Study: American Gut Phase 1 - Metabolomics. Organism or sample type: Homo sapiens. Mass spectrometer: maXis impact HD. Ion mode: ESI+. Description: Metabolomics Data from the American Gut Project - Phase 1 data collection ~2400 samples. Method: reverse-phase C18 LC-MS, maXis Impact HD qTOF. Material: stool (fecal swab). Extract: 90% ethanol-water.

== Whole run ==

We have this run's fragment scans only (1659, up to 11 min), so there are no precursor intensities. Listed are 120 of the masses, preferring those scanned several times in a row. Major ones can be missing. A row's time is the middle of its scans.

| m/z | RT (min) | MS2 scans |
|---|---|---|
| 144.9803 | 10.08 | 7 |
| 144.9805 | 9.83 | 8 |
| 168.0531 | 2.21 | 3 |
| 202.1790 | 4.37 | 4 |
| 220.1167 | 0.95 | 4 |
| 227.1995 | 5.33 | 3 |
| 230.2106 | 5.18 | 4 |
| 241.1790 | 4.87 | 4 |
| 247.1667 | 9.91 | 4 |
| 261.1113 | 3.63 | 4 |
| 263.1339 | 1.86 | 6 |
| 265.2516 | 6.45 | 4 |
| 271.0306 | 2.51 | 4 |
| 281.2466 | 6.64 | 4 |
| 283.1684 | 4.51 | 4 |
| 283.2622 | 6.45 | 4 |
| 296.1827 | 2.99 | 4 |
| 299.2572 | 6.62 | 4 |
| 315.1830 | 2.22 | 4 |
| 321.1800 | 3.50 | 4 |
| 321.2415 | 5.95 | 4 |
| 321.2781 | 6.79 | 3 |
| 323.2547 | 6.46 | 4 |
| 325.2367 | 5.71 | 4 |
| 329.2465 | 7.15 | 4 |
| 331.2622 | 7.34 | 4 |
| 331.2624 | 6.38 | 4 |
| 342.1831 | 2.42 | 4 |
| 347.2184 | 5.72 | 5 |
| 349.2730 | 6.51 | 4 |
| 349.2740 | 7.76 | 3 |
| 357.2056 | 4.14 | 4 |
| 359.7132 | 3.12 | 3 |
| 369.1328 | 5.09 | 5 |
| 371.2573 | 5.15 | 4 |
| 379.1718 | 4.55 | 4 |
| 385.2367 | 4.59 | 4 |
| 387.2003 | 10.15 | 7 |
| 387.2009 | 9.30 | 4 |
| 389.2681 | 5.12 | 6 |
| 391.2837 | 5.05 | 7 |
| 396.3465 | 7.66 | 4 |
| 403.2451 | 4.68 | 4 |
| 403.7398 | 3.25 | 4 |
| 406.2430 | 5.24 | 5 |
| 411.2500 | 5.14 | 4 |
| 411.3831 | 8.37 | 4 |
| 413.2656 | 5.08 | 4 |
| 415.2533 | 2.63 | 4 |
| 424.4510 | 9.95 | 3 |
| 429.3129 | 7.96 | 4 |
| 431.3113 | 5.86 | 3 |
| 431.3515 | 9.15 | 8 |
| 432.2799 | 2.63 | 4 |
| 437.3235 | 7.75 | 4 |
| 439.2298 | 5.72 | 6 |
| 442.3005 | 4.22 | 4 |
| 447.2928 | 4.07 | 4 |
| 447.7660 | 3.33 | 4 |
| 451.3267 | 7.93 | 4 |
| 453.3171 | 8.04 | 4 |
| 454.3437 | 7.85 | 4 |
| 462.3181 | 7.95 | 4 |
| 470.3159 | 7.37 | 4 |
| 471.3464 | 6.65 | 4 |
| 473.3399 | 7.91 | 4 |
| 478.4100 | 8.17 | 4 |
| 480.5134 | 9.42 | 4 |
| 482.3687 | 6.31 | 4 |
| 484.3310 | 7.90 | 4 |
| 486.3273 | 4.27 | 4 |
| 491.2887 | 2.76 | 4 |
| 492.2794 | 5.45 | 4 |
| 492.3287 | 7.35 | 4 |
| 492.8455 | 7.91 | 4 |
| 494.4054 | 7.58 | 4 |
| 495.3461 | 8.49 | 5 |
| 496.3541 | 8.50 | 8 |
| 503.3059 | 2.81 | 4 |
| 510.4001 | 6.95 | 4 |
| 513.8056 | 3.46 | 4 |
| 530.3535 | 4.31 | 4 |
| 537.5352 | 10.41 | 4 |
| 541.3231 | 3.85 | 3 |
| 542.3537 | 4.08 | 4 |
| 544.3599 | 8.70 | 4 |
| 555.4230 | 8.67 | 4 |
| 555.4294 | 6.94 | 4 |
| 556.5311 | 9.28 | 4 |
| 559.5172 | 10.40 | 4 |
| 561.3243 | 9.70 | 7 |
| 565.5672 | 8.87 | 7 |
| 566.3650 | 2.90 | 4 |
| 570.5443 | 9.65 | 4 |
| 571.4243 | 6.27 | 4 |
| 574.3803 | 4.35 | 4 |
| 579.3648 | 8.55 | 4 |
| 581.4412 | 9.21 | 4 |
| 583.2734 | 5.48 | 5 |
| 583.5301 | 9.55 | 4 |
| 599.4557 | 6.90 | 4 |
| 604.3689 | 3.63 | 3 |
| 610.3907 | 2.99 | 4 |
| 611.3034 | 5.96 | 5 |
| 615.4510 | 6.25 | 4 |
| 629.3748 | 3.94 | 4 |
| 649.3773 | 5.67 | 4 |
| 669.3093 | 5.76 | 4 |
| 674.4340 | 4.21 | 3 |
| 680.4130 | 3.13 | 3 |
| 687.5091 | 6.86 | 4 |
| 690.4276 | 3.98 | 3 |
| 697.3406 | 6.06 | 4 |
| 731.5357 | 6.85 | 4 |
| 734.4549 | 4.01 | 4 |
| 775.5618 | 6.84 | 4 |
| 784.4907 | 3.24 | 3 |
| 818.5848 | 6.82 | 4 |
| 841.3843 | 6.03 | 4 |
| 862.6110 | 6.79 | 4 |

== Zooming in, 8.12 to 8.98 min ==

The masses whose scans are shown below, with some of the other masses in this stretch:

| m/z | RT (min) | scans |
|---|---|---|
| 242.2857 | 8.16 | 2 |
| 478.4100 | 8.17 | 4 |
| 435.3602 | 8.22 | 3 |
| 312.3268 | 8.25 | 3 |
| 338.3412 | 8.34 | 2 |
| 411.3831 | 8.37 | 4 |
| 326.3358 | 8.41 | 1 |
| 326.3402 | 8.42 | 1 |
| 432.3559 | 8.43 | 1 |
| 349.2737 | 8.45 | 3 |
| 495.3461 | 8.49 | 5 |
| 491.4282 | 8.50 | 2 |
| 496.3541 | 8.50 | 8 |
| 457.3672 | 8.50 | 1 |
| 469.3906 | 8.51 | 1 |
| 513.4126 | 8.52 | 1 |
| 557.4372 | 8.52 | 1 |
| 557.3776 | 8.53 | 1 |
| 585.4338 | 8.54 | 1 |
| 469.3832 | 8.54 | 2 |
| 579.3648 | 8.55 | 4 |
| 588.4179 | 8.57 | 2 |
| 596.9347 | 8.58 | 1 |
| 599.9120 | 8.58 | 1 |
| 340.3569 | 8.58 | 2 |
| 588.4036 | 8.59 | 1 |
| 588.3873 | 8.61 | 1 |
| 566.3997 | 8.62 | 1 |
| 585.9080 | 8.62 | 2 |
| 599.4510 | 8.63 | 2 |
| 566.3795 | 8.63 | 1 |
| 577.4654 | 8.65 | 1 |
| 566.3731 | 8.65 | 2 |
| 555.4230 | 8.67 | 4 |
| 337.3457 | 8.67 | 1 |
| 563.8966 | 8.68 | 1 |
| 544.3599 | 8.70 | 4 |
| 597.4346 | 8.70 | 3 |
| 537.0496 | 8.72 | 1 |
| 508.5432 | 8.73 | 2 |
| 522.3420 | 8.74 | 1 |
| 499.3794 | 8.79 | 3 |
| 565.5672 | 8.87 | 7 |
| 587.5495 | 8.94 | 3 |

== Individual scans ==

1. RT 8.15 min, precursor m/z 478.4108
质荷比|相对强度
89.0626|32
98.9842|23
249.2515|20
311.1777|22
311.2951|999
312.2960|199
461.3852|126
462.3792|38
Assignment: The ion is C26H56NO6+. Much of the strong signal is not assigned to this ion.

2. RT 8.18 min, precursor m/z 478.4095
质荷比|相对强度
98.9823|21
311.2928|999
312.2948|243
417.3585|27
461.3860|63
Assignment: The ion is C26H56NO6+. Much of the strong signal is not assigned to this ion.

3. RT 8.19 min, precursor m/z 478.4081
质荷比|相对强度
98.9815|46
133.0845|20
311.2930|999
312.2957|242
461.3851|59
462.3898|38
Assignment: The ion is C26H56NO6+. Much of the strong signal is not assigned to this ion.

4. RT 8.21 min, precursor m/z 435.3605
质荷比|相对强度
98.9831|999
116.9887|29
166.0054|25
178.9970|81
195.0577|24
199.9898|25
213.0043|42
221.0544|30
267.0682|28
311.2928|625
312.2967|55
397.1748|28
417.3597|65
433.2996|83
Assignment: Tentatively didodecyl hydrogen phosphate, CCCCCCCCCCCCOP(=O)(O)OCCCCCCCCCCCC or a related isomer (C24H51O4P, [M+H]+). Likely class: Organic phosphoric acids and derivatives.
Peaks:
- 98.9831 H4O4P+

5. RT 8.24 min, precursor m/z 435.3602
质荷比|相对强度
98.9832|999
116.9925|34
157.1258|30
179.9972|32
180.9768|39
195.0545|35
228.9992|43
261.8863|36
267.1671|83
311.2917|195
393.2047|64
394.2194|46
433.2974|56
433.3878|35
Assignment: Tentatively Tris(2-ethylhexyl)phosphate, CCCCC(CC)COP(=O)(OCC(CC)CCCC)OCC(CC)CCCC (C24H51O4P, [M+H]+). Likely class: Organic phosphoric acids and derivatives.
Peaks:
- 98.9832 H4O4P+
Possible structures for C24H51O4P [M+H]+ (probability):
- Tris(2-ethylhexyl)phosphate, CCCCC(CC)COP(=O)(OCC(CC)CCCC)OCC(CC)CCCC (0.58)
- didodecyl hydrogen phosphate, CCCCCCCCCCCCOP(=O)(O)OCCCCCCCCCCCC (0.06)
- something else (0.36)

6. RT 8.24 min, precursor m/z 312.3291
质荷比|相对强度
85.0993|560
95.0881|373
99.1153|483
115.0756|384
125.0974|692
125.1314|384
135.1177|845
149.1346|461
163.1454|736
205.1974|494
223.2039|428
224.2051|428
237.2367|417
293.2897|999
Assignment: No formula scored well. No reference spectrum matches.

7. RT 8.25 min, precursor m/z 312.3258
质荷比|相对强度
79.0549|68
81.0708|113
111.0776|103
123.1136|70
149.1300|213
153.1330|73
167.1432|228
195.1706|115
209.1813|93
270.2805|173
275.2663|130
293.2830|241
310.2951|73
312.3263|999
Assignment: Tentative composition C20H42NO+. A better scan would help confirm this.

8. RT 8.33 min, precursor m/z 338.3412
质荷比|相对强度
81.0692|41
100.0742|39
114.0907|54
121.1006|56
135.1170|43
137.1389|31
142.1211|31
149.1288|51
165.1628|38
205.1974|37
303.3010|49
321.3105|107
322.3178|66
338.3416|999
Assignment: The ion is C22H44NO+.

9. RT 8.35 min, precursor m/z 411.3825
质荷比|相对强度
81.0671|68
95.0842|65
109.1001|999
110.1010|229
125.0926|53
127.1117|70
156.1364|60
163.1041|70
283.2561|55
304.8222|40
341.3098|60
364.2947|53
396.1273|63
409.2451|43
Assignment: Tentative composition C26H51O3+. A better scan would help confirm this.
Peaks:
- 109.1001 C8H13+
- 127.1117 C8H15O+
Possible structures for C26H50O3 [M+H]+ (probability):
- 4-(oxolan-2-yl)butan-2-yl octadecanoate, CCCCCCCCCCCCCCCCCC(=O)OC(C)CCC1CCCO1 (0.09)
- octyl (Z,12R)-12-hydroxyoctadec-9-enoate, CCCCCCCCOC(=O)CCCCCCCC=CCC(O)CCCCCC (0.05)
- something else (0.86)

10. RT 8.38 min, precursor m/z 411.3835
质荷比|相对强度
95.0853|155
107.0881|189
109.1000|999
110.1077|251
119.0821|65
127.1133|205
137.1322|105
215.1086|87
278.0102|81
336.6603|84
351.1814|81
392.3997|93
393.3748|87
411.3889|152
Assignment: C26H51O3+; most likely C26H50O3 as [M+H]+. No structure assigned. A better scan would help confirm this.
Peaks:
- 95.0853 C7H11+
- 109.1000 C8H13+
- 137.1322 C10H17+
Possible structures for C26H50O3 [M+H]+ (probability):
- 4-(oxolan-2-yl)butan-2-yl octadecanoate, CCCCCCCCCCCCCCCCCC(=O)OC(C)CCC1CCCO1 (0.12)
- octyl (Z,12R)-12-hydroxyoctadec-9-enoate, CCCCCCCCOC(=O)CCCCCCCC=CCC(O)CCCCCC (0.04)
- something else (0.84)

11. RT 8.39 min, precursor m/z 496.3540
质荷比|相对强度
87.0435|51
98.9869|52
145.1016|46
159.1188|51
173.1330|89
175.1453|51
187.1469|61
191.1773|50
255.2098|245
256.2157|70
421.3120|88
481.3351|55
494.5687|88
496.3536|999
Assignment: By mass alone: 173.1330 C13H17+, 145.1016 C11H13+, 87.0435 C4H7O2+. No formula scored well. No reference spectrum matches.

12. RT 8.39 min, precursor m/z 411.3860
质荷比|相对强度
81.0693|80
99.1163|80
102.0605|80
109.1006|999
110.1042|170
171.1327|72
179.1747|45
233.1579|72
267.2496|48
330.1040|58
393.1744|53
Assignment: Tentative composition C26H51O3+. A better scan would help confirm this.
Peaks:
- 81.0693 C6H9+
- 99.1163 C7H15+
- 109.1006 C8H13+

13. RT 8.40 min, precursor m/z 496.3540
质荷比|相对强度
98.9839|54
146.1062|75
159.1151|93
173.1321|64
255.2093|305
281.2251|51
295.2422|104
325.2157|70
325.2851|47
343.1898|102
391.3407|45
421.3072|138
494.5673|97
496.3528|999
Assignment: By mass alone: 173.1321 C13H17+. No formula scored well. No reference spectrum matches.

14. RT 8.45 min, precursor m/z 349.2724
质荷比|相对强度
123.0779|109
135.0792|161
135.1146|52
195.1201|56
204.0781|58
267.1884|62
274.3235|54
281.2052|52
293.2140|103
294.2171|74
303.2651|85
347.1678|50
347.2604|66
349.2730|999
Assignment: Mass differences fit CH2O2 to 303.2651. No formula scored well. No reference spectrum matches.

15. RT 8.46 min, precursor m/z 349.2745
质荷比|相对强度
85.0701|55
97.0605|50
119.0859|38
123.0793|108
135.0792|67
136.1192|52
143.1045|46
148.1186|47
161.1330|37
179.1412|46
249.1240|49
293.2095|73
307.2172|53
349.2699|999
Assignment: By mass alone: 161.1330 C12H17+, 119.0859 C9H11+. Ranked ion formulas (unconfirmed): C22H37O3+, score 0.31. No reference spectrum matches.

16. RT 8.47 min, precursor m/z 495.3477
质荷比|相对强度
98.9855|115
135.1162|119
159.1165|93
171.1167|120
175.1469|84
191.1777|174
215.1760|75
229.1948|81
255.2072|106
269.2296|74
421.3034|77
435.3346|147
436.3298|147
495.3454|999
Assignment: The ion is C32H47O4+. A better scan would help confirm this.

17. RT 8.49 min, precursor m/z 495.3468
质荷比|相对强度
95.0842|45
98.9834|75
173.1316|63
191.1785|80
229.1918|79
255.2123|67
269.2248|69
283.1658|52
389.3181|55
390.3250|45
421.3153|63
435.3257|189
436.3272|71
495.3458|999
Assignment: Tentative composition C32H47O4+.
Peaks:
- 173.1316 C13H17+
- 191.1785 C14H23+
- 269.2248 C20H29+
- 389.3181 C29H41+ loss of C3H6O4
- 390.3250 C29H42+•
- 435.3257 C30H43O2+ loss of C2H4O2
- 495.3458 C32H47O4+ precursor

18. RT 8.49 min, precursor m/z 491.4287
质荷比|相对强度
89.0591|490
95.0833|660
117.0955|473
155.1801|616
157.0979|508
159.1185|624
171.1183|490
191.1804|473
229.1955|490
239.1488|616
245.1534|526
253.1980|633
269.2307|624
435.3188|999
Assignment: The ion is C28H59O6+. A better scan would help confirm this. Much of the strong signal is not assigned to this ion.

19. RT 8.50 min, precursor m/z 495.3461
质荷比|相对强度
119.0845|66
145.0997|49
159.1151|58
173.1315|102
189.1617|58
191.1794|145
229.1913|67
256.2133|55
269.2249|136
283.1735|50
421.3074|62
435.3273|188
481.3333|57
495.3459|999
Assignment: Tentative composition C32H47O4+.
Peaks:
- 119.0845 C9H11+
- 173.1315 C13H17+
- 191.1794 C14H23+
- 269.2249 C20H29+
- 421.3074 C29H41O2+ loss of C3H6O2
- 435.3273 C30H43O2+ loss of C2H4O2
- 481.3333 C31H45O4+ loss of CH2
- 495.3459 C32H47O4+ precursor

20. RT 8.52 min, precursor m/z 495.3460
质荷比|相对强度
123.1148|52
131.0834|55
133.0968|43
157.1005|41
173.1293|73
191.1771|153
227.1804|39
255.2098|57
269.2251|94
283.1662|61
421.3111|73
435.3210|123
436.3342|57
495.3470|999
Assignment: Tentative composition C32H47O4+.

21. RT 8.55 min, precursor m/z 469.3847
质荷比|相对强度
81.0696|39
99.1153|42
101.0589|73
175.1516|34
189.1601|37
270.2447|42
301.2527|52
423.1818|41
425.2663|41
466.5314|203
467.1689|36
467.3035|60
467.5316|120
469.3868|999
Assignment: Tentative composition C26H54NaO5+. This ion alone may not settle the call.

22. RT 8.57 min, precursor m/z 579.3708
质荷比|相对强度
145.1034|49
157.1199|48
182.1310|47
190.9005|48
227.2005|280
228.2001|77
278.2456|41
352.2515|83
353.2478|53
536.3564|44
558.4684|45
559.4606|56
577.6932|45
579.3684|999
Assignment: No formula scored well. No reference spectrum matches.

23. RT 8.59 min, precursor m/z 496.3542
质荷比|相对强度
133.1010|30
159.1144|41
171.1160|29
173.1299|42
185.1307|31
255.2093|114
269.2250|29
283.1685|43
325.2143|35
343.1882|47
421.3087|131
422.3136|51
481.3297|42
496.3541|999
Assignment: By mass alone: 171.1160 C13H15+, 133.1010 C10H13+. No formula scored well. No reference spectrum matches.

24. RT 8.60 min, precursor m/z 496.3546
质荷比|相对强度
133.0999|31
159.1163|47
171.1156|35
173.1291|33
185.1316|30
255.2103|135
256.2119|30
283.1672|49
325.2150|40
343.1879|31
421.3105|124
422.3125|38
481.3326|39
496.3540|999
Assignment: By mass alone: 159.1163 C12H15+. No formula scored well. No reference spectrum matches.

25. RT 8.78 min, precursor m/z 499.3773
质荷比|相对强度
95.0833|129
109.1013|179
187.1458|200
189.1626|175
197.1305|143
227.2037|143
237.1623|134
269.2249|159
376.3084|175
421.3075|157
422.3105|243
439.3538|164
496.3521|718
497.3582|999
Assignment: Tentative composition C32H51O4+. A better scan would help confirm this.

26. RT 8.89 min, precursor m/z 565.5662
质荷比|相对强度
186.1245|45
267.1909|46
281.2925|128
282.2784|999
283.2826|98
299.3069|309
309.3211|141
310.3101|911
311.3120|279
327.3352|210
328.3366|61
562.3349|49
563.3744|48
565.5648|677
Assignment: [M+H]+ of C36H72N2O2; probably N-[2-(hexadecanoylamino)ethyl]octadecanamide, CCCCCCCCCCCCCCCCCC(=O)NCCNC(=O)CCCCCCCCCCCCCCC or a near isomer. Likely class: Fatty Acyls. A better scan would help confirm this.
Peaks:
- 282.2784 C18H36NO+
- 299.3069 C18H39N2O+
- 310.3101 C20H40NO+
- 327.3352 C20H43N2O+
- 565.5648 C36H73N2O2+ precursor

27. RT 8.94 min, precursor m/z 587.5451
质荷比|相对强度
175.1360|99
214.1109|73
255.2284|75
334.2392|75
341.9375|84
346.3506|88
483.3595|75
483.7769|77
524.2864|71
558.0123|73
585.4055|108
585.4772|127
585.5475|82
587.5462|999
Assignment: Comes out with scan 26, and together they fit one molecule, C36H72N2O2, as [M+H]+ there and [M+Na]+ here. The ion is then C36H72N2NaO2+.

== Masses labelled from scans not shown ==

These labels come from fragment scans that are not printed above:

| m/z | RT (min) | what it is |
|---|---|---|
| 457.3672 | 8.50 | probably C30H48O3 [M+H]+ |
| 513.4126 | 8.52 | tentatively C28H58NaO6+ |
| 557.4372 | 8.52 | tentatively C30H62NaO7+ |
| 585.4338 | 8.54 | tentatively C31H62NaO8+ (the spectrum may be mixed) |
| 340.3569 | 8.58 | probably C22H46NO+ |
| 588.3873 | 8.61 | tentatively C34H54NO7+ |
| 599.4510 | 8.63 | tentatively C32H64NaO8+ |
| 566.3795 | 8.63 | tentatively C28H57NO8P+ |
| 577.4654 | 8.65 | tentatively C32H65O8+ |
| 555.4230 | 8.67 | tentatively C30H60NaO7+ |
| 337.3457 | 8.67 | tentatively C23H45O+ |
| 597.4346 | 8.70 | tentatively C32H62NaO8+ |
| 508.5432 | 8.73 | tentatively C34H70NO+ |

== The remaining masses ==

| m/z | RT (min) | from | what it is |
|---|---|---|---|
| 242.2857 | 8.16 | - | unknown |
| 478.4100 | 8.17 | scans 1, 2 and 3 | probably C26H56NO6+ (the spectrum may be mixed) |
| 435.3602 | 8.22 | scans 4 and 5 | tentatively didodecyl hydrogen phosphate or an isomer, C24H51O4P [M+H]+, usually a lab contaminant |
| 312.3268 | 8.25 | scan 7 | tentatively C20H42NO+ |
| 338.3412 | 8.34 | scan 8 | probably C22H44NO+ |
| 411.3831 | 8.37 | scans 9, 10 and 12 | probably C26H50O3 [M+H]+ |
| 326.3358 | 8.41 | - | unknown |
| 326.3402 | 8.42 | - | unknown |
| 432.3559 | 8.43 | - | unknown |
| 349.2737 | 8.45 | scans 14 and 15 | unknown |
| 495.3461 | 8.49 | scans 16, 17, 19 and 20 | probably C32H47O4+ |
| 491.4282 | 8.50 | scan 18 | probably C28H59O6+ (the spectrum may be mixed) |
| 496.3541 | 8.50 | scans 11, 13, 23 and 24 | unknown |
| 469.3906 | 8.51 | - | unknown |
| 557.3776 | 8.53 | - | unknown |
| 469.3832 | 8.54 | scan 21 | tentatively C26H54NaO5+ |
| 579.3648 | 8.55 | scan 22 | unknown |
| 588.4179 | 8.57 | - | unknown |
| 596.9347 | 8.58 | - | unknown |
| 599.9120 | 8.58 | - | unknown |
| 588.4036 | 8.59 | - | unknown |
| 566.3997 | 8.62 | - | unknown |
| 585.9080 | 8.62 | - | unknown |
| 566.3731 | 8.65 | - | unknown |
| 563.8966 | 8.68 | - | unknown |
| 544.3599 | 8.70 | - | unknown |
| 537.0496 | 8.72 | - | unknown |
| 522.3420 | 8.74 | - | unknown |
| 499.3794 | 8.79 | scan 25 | tentatively C32H51O4+ |
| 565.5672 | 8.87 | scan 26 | likely N-[2-(hexadecanoylamino)ethyl]octadecanamide or an isomer, C36H72N2O2 [M+H]+, usually a lab contaminant |
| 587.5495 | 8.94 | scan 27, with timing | probably [M+Na]+ of the molecule that gives 565.5672 (likely N-[2-(hexadecanoylamino)ethyl]octadecanamide or an isomer), usually a lab contaminant |

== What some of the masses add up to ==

- At 8.87 min, 2 masses probably come from one molecule, likely N-[2-(hexadecanoylamino)ethyl]octadecanamide or an isomer (C36H72N2O2), usually a lab contaminant: 565.5672 [M+H]+ and 587.5495 [M+Na]+.